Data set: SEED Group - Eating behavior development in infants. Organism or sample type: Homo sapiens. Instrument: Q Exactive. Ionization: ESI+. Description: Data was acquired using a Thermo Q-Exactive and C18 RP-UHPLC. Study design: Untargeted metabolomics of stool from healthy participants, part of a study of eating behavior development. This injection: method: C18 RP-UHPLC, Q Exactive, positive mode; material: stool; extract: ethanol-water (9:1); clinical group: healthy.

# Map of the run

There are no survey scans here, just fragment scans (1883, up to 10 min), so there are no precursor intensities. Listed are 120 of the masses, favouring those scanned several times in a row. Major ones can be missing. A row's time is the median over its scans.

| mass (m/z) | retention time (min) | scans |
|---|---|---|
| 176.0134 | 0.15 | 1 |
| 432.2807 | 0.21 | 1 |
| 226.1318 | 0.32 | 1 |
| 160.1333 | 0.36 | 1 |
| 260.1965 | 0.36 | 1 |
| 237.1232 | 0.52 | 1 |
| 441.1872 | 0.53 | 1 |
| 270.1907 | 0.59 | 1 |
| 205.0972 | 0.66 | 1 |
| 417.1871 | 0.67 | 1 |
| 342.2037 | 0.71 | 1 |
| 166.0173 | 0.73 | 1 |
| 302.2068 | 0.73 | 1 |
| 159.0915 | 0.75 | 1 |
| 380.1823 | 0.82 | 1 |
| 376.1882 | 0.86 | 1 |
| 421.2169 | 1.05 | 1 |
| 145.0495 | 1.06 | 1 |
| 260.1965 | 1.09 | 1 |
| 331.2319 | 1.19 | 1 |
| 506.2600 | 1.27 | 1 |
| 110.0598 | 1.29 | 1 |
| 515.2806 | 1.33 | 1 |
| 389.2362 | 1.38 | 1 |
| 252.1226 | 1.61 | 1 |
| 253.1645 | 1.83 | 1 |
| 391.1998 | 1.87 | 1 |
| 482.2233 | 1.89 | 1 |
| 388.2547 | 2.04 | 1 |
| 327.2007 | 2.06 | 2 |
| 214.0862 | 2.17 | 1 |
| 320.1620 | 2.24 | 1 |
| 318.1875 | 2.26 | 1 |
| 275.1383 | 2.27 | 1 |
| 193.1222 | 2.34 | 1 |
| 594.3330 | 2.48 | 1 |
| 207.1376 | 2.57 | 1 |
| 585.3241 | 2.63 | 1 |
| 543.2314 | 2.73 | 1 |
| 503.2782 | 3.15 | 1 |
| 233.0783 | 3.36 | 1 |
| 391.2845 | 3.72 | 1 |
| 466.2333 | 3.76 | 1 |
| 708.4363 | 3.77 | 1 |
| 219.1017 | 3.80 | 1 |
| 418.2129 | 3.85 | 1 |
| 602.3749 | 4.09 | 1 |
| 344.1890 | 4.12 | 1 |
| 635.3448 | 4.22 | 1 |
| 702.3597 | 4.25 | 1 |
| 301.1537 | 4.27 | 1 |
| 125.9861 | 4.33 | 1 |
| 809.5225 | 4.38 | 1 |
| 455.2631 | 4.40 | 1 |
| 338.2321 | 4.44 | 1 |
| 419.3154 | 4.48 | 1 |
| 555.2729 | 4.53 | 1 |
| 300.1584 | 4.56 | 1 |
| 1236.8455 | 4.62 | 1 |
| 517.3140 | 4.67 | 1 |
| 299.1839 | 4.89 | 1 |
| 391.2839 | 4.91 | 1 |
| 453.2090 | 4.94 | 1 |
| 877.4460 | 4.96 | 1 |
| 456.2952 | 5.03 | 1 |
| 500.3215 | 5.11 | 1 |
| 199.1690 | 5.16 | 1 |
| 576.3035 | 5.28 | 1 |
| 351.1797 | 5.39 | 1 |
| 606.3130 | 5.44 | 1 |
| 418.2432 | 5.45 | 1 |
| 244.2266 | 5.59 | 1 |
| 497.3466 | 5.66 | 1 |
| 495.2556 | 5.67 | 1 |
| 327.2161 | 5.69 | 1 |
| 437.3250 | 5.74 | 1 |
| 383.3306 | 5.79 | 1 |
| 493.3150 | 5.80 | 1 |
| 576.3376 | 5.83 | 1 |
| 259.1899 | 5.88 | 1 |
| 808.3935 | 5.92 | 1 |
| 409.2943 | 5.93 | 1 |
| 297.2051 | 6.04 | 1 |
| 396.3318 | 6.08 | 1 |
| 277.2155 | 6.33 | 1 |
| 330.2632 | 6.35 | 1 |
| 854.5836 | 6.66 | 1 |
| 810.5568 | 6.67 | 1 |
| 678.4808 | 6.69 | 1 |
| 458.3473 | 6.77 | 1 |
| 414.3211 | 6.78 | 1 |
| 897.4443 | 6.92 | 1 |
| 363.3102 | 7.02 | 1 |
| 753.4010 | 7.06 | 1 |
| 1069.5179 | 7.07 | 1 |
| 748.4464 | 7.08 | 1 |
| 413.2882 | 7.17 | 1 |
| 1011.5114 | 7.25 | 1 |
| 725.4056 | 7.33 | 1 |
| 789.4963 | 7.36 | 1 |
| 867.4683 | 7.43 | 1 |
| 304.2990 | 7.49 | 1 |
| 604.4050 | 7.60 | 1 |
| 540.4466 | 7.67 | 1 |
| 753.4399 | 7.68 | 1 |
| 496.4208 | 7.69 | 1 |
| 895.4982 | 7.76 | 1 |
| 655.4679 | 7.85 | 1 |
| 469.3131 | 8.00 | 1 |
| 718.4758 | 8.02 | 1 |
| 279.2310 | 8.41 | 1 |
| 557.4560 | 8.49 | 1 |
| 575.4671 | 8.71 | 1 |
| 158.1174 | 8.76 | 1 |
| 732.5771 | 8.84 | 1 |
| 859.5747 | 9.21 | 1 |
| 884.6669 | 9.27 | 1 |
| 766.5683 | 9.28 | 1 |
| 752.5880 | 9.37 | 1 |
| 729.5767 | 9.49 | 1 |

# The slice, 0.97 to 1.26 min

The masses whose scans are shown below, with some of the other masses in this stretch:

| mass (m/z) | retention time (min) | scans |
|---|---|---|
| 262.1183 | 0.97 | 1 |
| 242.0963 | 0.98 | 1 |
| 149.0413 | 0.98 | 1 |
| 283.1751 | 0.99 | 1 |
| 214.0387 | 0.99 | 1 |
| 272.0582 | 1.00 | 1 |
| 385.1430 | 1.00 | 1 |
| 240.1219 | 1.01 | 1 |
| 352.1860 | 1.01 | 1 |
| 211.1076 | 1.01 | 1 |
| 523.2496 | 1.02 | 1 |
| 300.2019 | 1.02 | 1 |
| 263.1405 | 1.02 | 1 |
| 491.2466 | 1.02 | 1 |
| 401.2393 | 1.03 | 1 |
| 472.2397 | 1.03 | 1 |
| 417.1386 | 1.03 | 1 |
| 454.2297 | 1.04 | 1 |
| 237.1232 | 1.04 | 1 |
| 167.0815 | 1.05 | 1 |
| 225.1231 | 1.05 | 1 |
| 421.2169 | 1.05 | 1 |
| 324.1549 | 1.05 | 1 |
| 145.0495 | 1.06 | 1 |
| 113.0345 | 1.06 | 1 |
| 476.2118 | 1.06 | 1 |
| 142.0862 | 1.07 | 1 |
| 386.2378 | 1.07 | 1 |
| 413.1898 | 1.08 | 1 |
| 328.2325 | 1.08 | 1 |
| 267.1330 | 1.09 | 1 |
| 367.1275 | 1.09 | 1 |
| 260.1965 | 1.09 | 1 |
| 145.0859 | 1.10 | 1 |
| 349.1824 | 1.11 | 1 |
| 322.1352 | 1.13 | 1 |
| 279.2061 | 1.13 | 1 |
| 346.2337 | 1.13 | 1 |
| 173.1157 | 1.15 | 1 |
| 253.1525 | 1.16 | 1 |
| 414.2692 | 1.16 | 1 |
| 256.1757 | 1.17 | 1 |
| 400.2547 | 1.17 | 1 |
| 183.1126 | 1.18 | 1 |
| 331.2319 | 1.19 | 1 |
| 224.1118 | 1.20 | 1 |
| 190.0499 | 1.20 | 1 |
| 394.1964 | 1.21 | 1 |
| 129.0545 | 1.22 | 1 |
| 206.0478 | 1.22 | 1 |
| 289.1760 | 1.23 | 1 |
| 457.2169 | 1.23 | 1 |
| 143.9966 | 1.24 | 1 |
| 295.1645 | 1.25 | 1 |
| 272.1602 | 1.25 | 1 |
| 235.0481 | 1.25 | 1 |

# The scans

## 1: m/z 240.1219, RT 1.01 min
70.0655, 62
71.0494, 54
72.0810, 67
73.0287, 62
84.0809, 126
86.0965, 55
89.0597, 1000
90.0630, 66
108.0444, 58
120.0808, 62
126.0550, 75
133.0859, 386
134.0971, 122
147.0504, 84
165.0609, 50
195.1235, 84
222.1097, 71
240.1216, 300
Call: C12H18NO4+; most likely C12H17NO4 as [M+H]+. No structure assigned.
Peak formulas, by exact mass: 240.1216 C12H18NO4+ precursor | 134.0971 C9H12N+ | 133.0859 C6H13O3+ | 126.0550 C6H8NO2+ | 120.0808 C8H10N+ | 108.0444 C6H6NO+ | 89.0597 C4H9O2+ | 86.0965 C5H12N+ | 84.0809 C5H10N+ | 73.0287 C3H5O2+ | 72.0810 C4H10N+ | 71.0494 C4H7O+ | 70.0655 C4H8N+

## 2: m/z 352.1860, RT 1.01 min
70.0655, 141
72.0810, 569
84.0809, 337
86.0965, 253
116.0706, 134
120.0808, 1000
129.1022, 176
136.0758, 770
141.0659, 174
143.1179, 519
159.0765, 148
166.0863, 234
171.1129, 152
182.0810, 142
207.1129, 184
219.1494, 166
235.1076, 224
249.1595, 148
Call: [M+H]+ of C17H25N3O5; a weak lead is Val-Ala-Tyr, CC(NC(=O)C(N)C(C)C)C(=O)NC(Cc1ccc(O)cc1)C(=O)O or something close to it.
Candidates for C17H25N3O5 [M+H]+, with the chance of each: 0.36 Val-Ala-Tyr, CC(NC(=O)C(N)C(C)C)C(=O)NC(Cc1ccc(O)cc1)C(=O)O | 0.03 Ala-Val-Tyr, CC(N)C(=O)NC(C(=O)NC(Cc1ccc(O)cc1)C(=O)O)C(C)C | 0.61 something else
Peak formulas, by exact mass: 249.1595 C14H21N2O2+ | 235.1076 C12H15N2O3+ | 219.1494 C13H19N2O+ | 207.1129 C11H15N2O2+ | 182.0810 C9H12NO3+ | 171.1129 C8H15N2O2+ | 166.0863 C9H12NO2+ | 159.0765 C6H11N2O3+ | 143.1179 C7H15N2O+ | 141.0659 C6H9N2O2+ | 136.0758 C8H10NO+ | 129.1022 C6H13N2O+ | 120.0808 C8H10N+ | 116.0706 C5H10NO2+ | 86.0965 C5H12N+ | 84.0809 C5H10N+ | 72.0810 C4H10N+ | 70.0655 C4H8N+

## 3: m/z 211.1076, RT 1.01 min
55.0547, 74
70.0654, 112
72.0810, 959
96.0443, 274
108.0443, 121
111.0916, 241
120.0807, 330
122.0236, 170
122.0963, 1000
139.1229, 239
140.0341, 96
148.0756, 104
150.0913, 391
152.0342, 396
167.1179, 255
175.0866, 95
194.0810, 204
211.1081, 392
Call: C10H15N2O3+; most likely C10H14N2O3 as [M+H]+. No structure assigned.
Candidates for C10H14N2O3 [M+H]+, with the chance of each: 0.12 NCCCCn1c(C=O)ccc1C(=O)O (in silico) | 0.88 something else
Peak formulas, by exact mass: 211.1081 C10H15N2O3+ precursor | 194.0810 C10H12NO3+ (loss of NH3) | 175.0866 C10H11N2O+ (loss of 2 H2O) | 167.1179 C9H15N2O+ (loss of CO2) | 152.0342 C7H6NO3+ (loss of C3H9N) | 150.0913 C9H12NO+ (loss of CH3NO2) | 148.0756 C9H10NO+ (loss of CH5NO2) | 140.0341 C6H6NO3+ (loss of C4H9N) | 139.1229 C8H15N2+ (loss of C2O3) | 122.0963 C8H12N+ (loss of C2H3NO3) | 122.0236 C6H4NO2+ (loss of C4H11NO) | 120.0807 C8H10N+ (loss of C2H5NO3) | 111.0916 C6H11N2+ | 108.0443 C6H6NO+ | 96.0443 C5H6NO+ | 72.0810 C4H10N+ | 70.0654 C4H8N+ | 55.0547 C4H7+

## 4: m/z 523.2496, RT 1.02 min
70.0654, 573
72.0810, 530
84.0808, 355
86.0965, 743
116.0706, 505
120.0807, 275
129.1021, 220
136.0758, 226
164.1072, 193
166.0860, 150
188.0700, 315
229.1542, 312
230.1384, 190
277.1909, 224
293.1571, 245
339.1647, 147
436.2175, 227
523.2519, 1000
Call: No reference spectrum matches. Tentative formulas, best first: C22H39N2O12+, score 0.47. By mass alone: 164.1072 C10H14NO+, 136.0758 C8H10NO+, 120.0807 C8H10N+, 116.0706 C5H10NO2+, 86.0965 C5H12N+, 84.0808 C5H10N+, 72.0810 C4H10N+, 70.0654 C4H8N+.

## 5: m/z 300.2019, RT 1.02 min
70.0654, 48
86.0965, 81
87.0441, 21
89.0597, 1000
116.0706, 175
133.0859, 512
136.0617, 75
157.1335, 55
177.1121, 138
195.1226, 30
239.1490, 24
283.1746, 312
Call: Likely Hexaethylene glycol, OCCOCCOCCOCCOCCOCCO or a close isomer (C12H26O7, [M+NH4]+).
Candidates for C12H26O7 [M+NH4]+, with the chance of each: 0.49 Hexaethylene glycol, OCCOCCOCCOCCOCCOCCO | 0.51 something else
Peak formulas, by exact mass: 283.1746 C12H27O7+ (loss of NH3) | 133.0859 C6H13O3+ | 89.0597 C4H9O2+

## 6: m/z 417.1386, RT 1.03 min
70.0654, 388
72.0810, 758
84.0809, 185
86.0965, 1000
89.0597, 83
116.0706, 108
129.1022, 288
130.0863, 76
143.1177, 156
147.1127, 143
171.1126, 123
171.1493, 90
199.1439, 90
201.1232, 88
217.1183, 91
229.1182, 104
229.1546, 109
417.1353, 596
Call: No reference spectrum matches. No formula scored well. By mass alone: 147.1127 C6H15N2O2+, 116.0706 C5H10NO2+, 89.0597 C4H9O2+, 86.0965 C5H12N+, 84.0809 C5H10N+, 72.0810 C4H10N+, 70.0654 C4H8N+.

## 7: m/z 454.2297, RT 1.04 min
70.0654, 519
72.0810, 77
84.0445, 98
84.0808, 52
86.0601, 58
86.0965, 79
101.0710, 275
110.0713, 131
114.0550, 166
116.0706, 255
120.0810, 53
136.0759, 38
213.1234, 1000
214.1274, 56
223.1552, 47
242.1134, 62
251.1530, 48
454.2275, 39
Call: C20H32N5O7+; most likely C20H31N5O7 as [M+H]+. No structure assigned.
Candidates for C20H31N5O7 [M+H]+, with the chance of each: 0.22 CC(=O)NC(C)C(=O)NC(CCC(N)=O)C(=O)N1CCCC1C(=O)N1CCCC1C(=O)O (in silico) | 0.78 something else
Peak formulas, by exact mass: 454.2275 C20H32N5O7+ precursor | 251.1530 C17H19N2+ | 242.1134 C10H16N3O4+ | 213.1234 C10H17N2O3+ | 120.0810 C8H10N+ | 116.0706 C5H10NO2+ | 114.0550 C5H8NO2+ | 110.0713 C5H8N3+ | 101.0710 C4H9N2O+ | 86.0965 C5H12N+ | 86.0601 C4H8NO+ | 84.0808 C5H10N+ | 84.0445 C4H6NO+ | 72.0810 C4H10N+ | 70.0654 C4H8N+

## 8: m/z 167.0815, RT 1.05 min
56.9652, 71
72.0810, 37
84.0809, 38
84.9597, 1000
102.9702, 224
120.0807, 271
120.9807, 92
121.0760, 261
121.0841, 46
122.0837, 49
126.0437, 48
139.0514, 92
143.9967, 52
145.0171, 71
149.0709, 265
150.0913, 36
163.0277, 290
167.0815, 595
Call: Best ion formula, uncertain: C8H11N2O2+. Much of the strong signal is not assigned to this ion.

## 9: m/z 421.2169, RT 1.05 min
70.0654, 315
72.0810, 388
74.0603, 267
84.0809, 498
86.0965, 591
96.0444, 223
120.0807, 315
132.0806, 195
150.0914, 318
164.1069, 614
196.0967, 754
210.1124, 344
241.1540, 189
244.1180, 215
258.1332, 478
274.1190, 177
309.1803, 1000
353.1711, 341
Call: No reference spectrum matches. Tentative formulas, best first: C18H33N2O9+, score 0.27. Losses from the precursor: C6H12O6 to 241.1540. By mass alone: 132.0806 C9H10N+, 120.0807 C8H10N+, 86.0965 C5H12N+, 84.0809 C5H10N+, 74.0603 C3H8NO+, 72.0810 C4H10N+, 70.0654 C4H8N+.

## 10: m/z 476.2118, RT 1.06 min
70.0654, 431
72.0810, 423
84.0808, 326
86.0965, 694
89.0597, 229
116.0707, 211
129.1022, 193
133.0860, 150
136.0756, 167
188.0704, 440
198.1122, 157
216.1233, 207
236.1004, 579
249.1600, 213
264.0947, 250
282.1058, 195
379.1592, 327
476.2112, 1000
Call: Elutes with scan 7, and together they fit one molecule, C20H31N5O7, as [M+H]+ there and [M+Na]+ here. That would make the ion C20H31N5NaO7+.
Peak formulas, by exact mass: 476.2112 C20H31N5NaO7+ precursor | 236.1004 C9H15N3NaO3+ | 198.1122 C10H16NO3+ | 188.0704 C11H10NO2+ | 136.0756 C8H10NO+ | 133.0860 C6H13O3+ | 129.1022 C6H13N2O+ | 116.0707 C5H10NO2+ | 89.0597 C4H9O2+ | 86.0965 C5H12N+ | 84.0808 C5H10N+ | 72.0810 C4H10N+ | 70.0654 C4H8N+

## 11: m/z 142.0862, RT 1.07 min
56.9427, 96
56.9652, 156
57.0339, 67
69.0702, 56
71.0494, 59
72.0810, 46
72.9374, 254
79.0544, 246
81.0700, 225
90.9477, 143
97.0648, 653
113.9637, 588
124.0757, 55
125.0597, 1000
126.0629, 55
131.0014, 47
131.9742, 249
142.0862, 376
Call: Composition C7H12NO2+; not identified further.
Peak formulas, by exact mass: 142.0862 C7H12NO2+ precursor | 125.0597 C7H9O2+ (loss of NH3) | 124.0757 C7H10NO+ (loss of H2O) | 97.0648 C6H9O+ (loss of CH3NO) | 81.0700 C6H9+ (loss of CH3NO2) | 79.0544 C6H7+ (loss of CH5NO2) | 72.0810 C4H10N+ (loss of C3H2O2) | 71.0494 C4H7O+ (loss of C3H5NO) | 69.0702 C5H9+ (loss of C2H3NO2) | 57.0339 C3H5O+ (loss of C4H7NO)

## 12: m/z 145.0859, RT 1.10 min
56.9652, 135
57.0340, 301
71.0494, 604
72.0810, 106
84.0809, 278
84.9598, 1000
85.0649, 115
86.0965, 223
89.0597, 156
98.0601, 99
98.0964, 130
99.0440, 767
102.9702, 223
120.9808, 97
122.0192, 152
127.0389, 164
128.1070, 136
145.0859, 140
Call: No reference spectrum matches. No formula scored well. Losses from the precursor: C2H6O to 99.0440, C2H4O2 to 85.0649. By mass alone: 89.0597 C4H9O2+, 84.0809 C5H10N+, 72.0810 C4H10N+, 71.0494 C4H7O+, 57.0340 C3H5O+.

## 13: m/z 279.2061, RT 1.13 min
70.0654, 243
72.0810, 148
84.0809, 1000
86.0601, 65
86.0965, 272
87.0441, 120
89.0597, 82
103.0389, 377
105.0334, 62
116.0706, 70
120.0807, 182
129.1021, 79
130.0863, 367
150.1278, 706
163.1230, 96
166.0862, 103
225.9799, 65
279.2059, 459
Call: Best ion formula, uncertain: C16H27N2O2+.
Peak formulas, by exact mass: 279.2059 C16H27N2O2+ precursor | 166.0862 C9H12NO2+ | 163.1230 C10H15N2+ | 150.1278 C10H16N+ | 130.0863 C6H12NO2+ | 129.1021 C6H13N2O+ | 120.0807 C8H10N+ | 116.0706 C5H10NO2+ | 105.0334 C7H5O+ | 87.0441 C4H7O2+ | 86.0965 C5H12N+ | 86.0601 C4H8NO+ | 84.0809 C5H10N+ | 72.0810 C4H10N+ | 70.0654 C4H8N+

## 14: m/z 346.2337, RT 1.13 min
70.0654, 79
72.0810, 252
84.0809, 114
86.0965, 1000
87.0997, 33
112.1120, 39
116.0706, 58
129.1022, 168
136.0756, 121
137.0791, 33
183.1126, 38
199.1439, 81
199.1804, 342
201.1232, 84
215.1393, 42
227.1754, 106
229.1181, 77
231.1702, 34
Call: C16H32N3O5+; most likely C16H31N3O5 as [M+H]+. No structure assigned. Class: Polypeptides.
Peak formulas, by exact mass: 229.1181 C10H17N2O4+ | 227.1754 C12H23N2O2+ | 215.1393 C10H19N2O3+ | 201.1232 C9H17N2O3+ | 199.1804 C11H23N2O+ | 199.1439 C10H19N2O2+ | 136.0756 C8H10NO+ | 129.1022 C6H13N2O+ | 116.0706 C5H10NO2+ | 86.0965 C5H12N+ | 84.0809 C5H10N+ | 72.0810 C4H10N+ | 70.0654 C4H8N+

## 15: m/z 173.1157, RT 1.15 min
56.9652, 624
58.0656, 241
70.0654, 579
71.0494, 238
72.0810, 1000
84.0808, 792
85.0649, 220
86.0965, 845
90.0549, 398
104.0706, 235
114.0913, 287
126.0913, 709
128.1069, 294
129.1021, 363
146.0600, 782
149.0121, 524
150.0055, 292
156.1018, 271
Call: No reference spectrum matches. No formula scored well. By mass alone: 104.0706 C4H10NO2+, 71.0494 C4H7O+.

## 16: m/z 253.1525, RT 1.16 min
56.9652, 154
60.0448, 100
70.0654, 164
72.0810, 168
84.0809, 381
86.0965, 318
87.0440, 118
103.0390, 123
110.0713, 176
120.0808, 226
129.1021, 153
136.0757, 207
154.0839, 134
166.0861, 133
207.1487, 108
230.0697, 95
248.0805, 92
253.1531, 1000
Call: C11H22N2NaO3+; most likely C11H22N2O3 as [M+Na]+. No structure assigned.
Peak formulas, by exact mass: 253.1531 C11H22N2NaO3+ precursor | 166.0861 C9H12NO2+ | 154.0839 C6H13NNaO2+ (loss of C5H9NO) | 136.0757 C8H10NO+ | 129.1021 C6H13N2O+ | 120.0808 C8H10N+ | 103.0390 C4H7O3+ | 87.0440 C4H7O2+ | 86.0965 C5H12N+ | 84.0809 C5H10N+ | 72.0810 C4H10N+ | 70.0654 C4H8N+ | 60.0448 C2H6NO+

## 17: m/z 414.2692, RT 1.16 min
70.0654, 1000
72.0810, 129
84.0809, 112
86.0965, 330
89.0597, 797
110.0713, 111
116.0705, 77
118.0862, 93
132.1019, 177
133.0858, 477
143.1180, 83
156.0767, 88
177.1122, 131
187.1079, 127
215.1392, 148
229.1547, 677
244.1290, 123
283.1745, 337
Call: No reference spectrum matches. No formula scored well. By mass alone: 118.0862 C5H12NO2+, 116.0705 C5H10NO2+, 89.0597 C4H9O2+, 86.0965 C5H12N+, 84.0809 C5H10N+, 72.0810 C4H10N+, 70.0654 C4H8N+.

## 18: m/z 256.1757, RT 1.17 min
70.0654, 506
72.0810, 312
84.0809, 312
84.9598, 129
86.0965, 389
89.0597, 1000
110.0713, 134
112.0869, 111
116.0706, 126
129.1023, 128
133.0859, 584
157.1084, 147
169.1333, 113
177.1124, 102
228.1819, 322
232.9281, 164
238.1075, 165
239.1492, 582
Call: Composition C10H26NO6+; not identified further.
Peak formulas, by exact mass: 239.1492 C10H23O6+ (loss of NH3) | 177.1124 C8H17O4+ | 133.0859 C6H13O3+ | 89.0597 C4H9O2+

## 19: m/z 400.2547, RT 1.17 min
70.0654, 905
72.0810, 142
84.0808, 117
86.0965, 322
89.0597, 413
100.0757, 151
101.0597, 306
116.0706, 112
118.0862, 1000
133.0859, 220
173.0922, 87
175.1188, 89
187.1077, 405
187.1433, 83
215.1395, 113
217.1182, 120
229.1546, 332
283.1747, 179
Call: Best ion formula, uncertain: C18H34N5O5+. This spectrum alone may not be enough to confirm it.
Peak formulas, by exact mass: 283.1747 C13H23N4O3+ | 229.1546 C11H21N2O3+ | 217.1182 C9H17N2O4+ | 215.1395 C10H19N2O3+ | 187.1433 C9H19N2O2+ | 187.1077 C8H15N2O3+ | 175.1188 C6H15N4O2+ | 173.0922 C7H13N2O3+ | 118.0862 C5H12NO2+ | 116.0706 C5H10NO2+ | 101.0597 C5H9O2+ | 100.0757 C5H10NO+ | 86.0965 C5H12N+ | 84.0808 C5H10N+ | 72.0810 C4H10N+ | 70.0654 C4H8N+

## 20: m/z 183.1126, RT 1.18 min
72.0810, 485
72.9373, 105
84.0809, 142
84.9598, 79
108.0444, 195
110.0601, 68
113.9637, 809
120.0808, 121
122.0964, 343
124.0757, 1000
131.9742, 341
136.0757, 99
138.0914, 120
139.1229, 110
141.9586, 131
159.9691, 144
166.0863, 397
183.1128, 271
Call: Composition C9H15N2O2+; not identified further. This ion alone may not settle the call.
Peak formulas, by exact mass: 183.1128 C9H15N2O2+ precursor | 166.0863 C9H12NO2+ (loss of NH3) | 139.1229 C8H15N2+ (loss of CO2) | 138.0914 C8H12NO+ (loss of CH3NO) | 136.0757 C8H10NO+ (loss of CH5NO) | 124.0757 C7H10NO+ (loss of C2H5NO) | 122.0964 C8H12N+ (loss of CH3NO2) | 120.0808 C8H10N+ (loss of CH5NO2) | 110.0601 C6H8NO+ (loss of C3H7NO) | 108.0444 C6H6NO+ (loss of C3H9NO) | 84.0809 C5H10N+ (loss of C4H5NO2) | 72.0810 C4H10N+

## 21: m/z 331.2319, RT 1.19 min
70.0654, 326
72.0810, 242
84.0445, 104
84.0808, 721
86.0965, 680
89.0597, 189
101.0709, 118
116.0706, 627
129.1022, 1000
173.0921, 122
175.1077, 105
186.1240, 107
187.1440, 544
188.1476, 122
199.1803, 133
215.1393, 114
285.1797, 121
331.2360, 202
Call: C15H31N4O4+; most likely C15H30N4O4 as [M+H]+. No structure assigned.
Peak formulas, by exact mass: 331.2360 C15H31N4O4+ precursor | 285.1797 C14H25N2O4+ (loss of CH6N2) | 215.1393 C10H19N2O3+ | 199.1803 C11H23N2O+ | 187.1440 C9H19N2O2+ | 186.1240 C8H16N3O2+ | 175.1077 C7H15N2O3+ | 173.0921 C7H13N2O3+ | 129.1022 C6H13N2O+ | 116.0706 C5H10NO2+ | 101.0709 C4H9N2O+ | 86.0965 C5H12N+ | 84.0808 C5H10N+ | 84.0445 C4H6NO+ | 72.0810 C4H10N+ | 70.0654 C4H8N+

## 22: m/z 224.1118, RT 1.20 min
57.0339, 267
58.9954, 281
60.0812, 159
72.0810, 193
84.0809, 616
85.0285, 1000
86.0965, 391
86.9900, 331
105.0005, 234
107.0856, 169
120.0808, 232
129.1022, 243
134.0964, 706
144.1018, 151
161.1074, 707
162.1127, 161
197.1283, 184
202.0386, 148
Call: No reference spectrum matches. No formula scored well. By mass alone: 134.0964 C9H12N+, 120.0808 C8H10N+, 107.0856 C8H11+, 86.0965 C5H12N+, 84.0809 C5H10N+, 72.0810 C4H10N+, 60.0812 C3H10N+, 57.0339 C3H5O+.

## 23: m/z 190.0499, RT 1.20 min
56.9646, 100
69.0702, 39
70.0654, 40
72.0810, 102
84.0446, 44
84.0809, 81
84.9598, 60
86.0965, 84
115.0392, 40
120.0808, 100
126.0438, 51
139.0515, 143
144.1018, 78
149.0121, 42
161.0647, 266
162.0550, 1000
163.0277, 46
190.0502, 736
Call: Tentatively Kynurenic acid, O=C(O)c1cc(=O)c2ccccc2[nH]1 (C10H7NO3, [M+H]+).
Candidates for C10H7NO3 [M+H]+, with the chance of each: 0.58 Kynurenic acid, O=C(O)c1cc(=O)c2ccccc2[nH]1 | 0.05 (8-hydroxyquinolin-2-yl) formate, O=COc1ccc2cccc(O)c2n1 | 0.37 something else
Peak formulas, by exact mass: 190.0502 C10H8NO3+ precursor | 162.0550 C9H8NO2+ (loss of CO)

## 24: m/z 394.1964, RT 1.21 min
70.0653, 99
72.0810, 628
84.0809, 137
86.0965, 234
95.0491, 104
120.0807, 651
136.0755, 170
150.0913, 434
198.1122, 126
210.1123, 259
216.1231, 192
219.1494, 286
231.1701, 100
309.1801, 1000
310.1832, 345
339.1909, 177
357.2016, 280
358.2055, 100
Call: [M+H]+ of C19H27N3O6; a weak lead is Val-Phe-Glu, CC(C)C(N)C(=O)NC(Cc1ccccc1)C(=O)NC(CCC(=O)O)C(=O)O or something close to it.
Peak formulas, by exact mass: 339.1909 C17H27N2O5+ (loss of C2HNO) | 309.1801 C16H25N2O4+ (loss of C3H3NO2) | 231.1701 C11H23N2O3+ | 219.1494 C13H19N2O+ | 216.1231 C10H18NO4+ | 210.1123 C11H16NO3+ | 198.1122 C10H16NO3+ | 150.0913 C9H12NO+ | 136.0755 C8H10NO+ | 120.0807 C8H10N+ | 95.0491 C6H7O+ | 86.0965 C5H12N+ | 84.0809 C5H10N+ | 72.0810 C4H10N+ | 70.0653 C4H8N+

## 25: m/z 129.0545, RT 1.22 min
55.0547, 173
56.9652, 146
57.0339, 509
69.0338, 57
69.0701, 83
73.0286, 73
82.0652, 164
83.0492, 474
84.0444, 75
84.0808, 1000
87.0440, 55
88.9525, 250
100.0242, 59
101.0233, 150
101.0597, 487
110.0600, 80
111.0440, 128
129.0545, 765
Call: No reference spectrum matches. No formula scored well. Losses from the precursor: CO to 101.0597, C2H4 to 101.0233, CH2O2 to 83.0492, C2H2O3 to 55.0547. By mass alone: 101.0233 C4H5O3+, 87.0440 C4H7O2+, 84.0444 C4H6NO+, 73.0286 C3H5O2+, 69.0701 C5H9+, 69.0338 C4H5O+, 57.0339 C3H5O+, 55.0547 C4H7+.

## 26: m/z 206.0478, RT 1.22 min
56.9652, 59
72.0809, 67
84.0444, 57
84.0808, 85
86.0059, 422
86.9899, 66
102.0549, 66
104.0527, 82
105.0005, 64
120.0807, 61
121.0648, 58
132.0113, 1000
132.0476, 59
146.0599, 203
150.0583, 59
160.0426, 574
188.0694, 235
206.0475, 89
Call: C7H12NO4S+; most likely C7H11NO4S as [M+H]+. No structure assigned.
Candidates for C7H11NO4S [M+H]+, with the chance of each: 0.18 2-ethoxycarbonyl-1,3-thiazolidine-4-carboxylic acid, CCOC(=O)C1NC(C(=O)O)CS1 | 0.09 CC(C(=O)O)C1NC(C(=O)O)CS1 (in silico) | 0.73 something else
Peak formulas, by exact mass: 206.0475 C7H12NO4S+ precursor | 160.0426 C6H10NO2S+ (loss of CH2O2) | 150.0583 C5H12NO2S+ (loss of C2O2) | 132.0476 C5H10NOS+ (loss of C2H2O3) | 132.0113 C4H6NO2S+ (loss of C3H6O2) | 105.0005 C3H5O2S+ | 104.0527 C4H10NS+ | 102.0549 C4H8NO2+ | 86.9899 C3H3OS+ | 86.0059 C3H4NS+ | 84.0808 C5H10N+ | 84.0444 C4H6NO+ | 72.0809 C4H10N+

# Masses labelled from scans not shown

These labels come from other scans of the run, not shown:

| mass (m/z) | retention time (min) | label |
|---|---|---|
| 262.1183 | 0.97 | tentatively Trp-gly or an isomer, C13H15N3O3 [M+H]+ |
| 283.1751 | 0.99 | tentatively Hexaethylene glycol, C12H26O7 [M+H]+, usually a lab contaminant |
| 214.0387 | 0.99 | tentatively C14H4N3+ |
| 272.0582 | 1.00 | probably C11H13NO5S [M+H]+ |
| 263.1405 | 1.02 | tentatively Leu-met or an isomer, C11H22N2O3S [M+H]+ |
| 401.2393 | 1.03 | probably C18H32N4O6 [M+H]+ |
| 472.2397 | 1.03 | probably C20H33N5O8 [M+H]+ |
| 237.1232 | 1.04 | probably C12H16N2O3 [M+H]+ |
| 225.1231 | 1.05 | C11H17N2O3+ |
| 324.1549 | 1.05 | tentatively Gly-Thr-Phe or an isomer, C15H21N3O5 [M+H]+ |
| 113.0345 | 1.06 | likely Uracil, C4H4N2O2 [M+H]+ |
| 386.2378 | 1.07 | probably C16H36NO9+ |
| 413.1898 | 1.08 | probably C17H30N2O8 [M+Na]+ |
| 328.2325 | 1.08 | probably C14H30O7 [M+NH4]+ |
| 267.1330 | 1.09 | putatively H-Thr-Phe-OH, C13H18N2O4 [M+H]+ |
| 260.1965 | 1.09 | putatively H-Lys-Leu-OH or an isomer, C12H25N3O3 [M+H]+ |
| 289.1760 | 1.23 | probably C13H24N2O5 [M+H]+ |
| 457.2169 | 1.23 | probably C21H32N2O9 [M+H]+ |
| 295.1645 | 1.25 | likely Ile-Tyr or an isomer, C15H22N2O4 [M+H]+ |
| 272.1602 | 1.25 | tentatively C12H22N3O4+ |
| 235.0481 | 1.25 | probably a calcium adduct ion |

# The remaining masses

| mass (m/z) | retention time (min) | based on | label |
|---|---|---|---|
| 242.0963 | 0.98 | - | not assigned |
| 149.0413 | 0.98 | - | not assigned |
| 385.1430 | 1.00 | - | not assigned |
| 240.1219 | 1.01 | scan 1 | probably C12H17NO4 [M+H]+ |
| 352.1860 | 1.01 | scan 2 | tentatively Val-Ala-Tyr or an isomer, C17H25N3O5 [M+H]+ |
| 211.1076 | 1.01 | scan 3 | probably C10H14N2O3 [M+H]+ |
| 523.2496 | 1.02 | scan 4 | not assigned |
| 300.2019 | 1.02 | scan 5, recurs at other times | likely Hexaethylene glycol or an isomer, C12H26O7 [M+NH4]+, usually a lab contaminant (perhaps background, or a peak's tail) |
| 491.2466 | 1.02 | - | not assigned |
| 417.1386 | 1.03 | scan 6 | not assigned |
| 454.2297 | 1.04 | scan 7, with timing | probably [M+H]+ of the molecule that gives 476.2118 (C20H31N5O7) |
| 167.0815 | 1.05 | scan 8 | tentatively C8H11N2O2+ (the spectrum may be mixed) |
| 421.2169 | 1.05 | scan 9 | not assigned |
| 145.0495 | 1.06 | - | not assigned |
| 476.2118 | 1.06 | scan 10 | probably C20H31N5O7 [M+Na]+ |
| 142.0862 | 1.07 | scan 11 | C7H12NO2+ |
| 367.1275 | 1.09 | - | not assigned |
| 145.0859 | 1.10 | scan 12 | not assigned |
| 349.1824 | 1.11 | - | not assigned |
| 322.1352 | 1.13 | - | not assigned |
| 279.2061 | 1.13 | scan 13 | tentatively C16H27N2O2+ |
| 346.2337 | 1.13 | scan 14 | probably C16H31N3O5 [M+H]+ |
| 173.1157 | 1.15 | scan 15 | not assigned |
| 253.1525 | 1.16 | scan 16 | probably C11H22N2O3 [M+Na]+ |
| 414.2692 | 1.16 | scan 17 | not assigned |
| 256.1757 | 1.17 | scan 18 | C10H26NO6+ |
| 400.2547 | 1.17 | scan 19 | tentatively C18H34N5O5+ |
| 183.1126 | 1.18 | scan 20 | probably C9H15N2O2+ |
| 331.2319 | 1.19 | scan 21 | probably C15H30N4O4 [M+H]+ |
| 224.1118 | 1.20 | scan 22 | not assigned |
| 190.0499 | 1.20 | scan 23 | tentatively Kynurenic acid, C10H7NO3 [M+H]+ |
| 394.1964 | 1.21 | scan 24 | tentatively Val-Phe-Glu or an isomer, C19H27N3O6 [M+H]+ |
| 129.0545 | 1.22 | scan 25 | not assigned |
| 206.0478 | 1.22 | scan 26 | probably C7H11NO4S [M+H]+ |
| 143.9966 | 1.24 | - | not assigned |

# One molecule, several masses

- At 1.06 min, 2 masses probably come from one molecule, C20H31N5O7: 476.2118 [M+Na]+ and 454.2297 [M+H]+.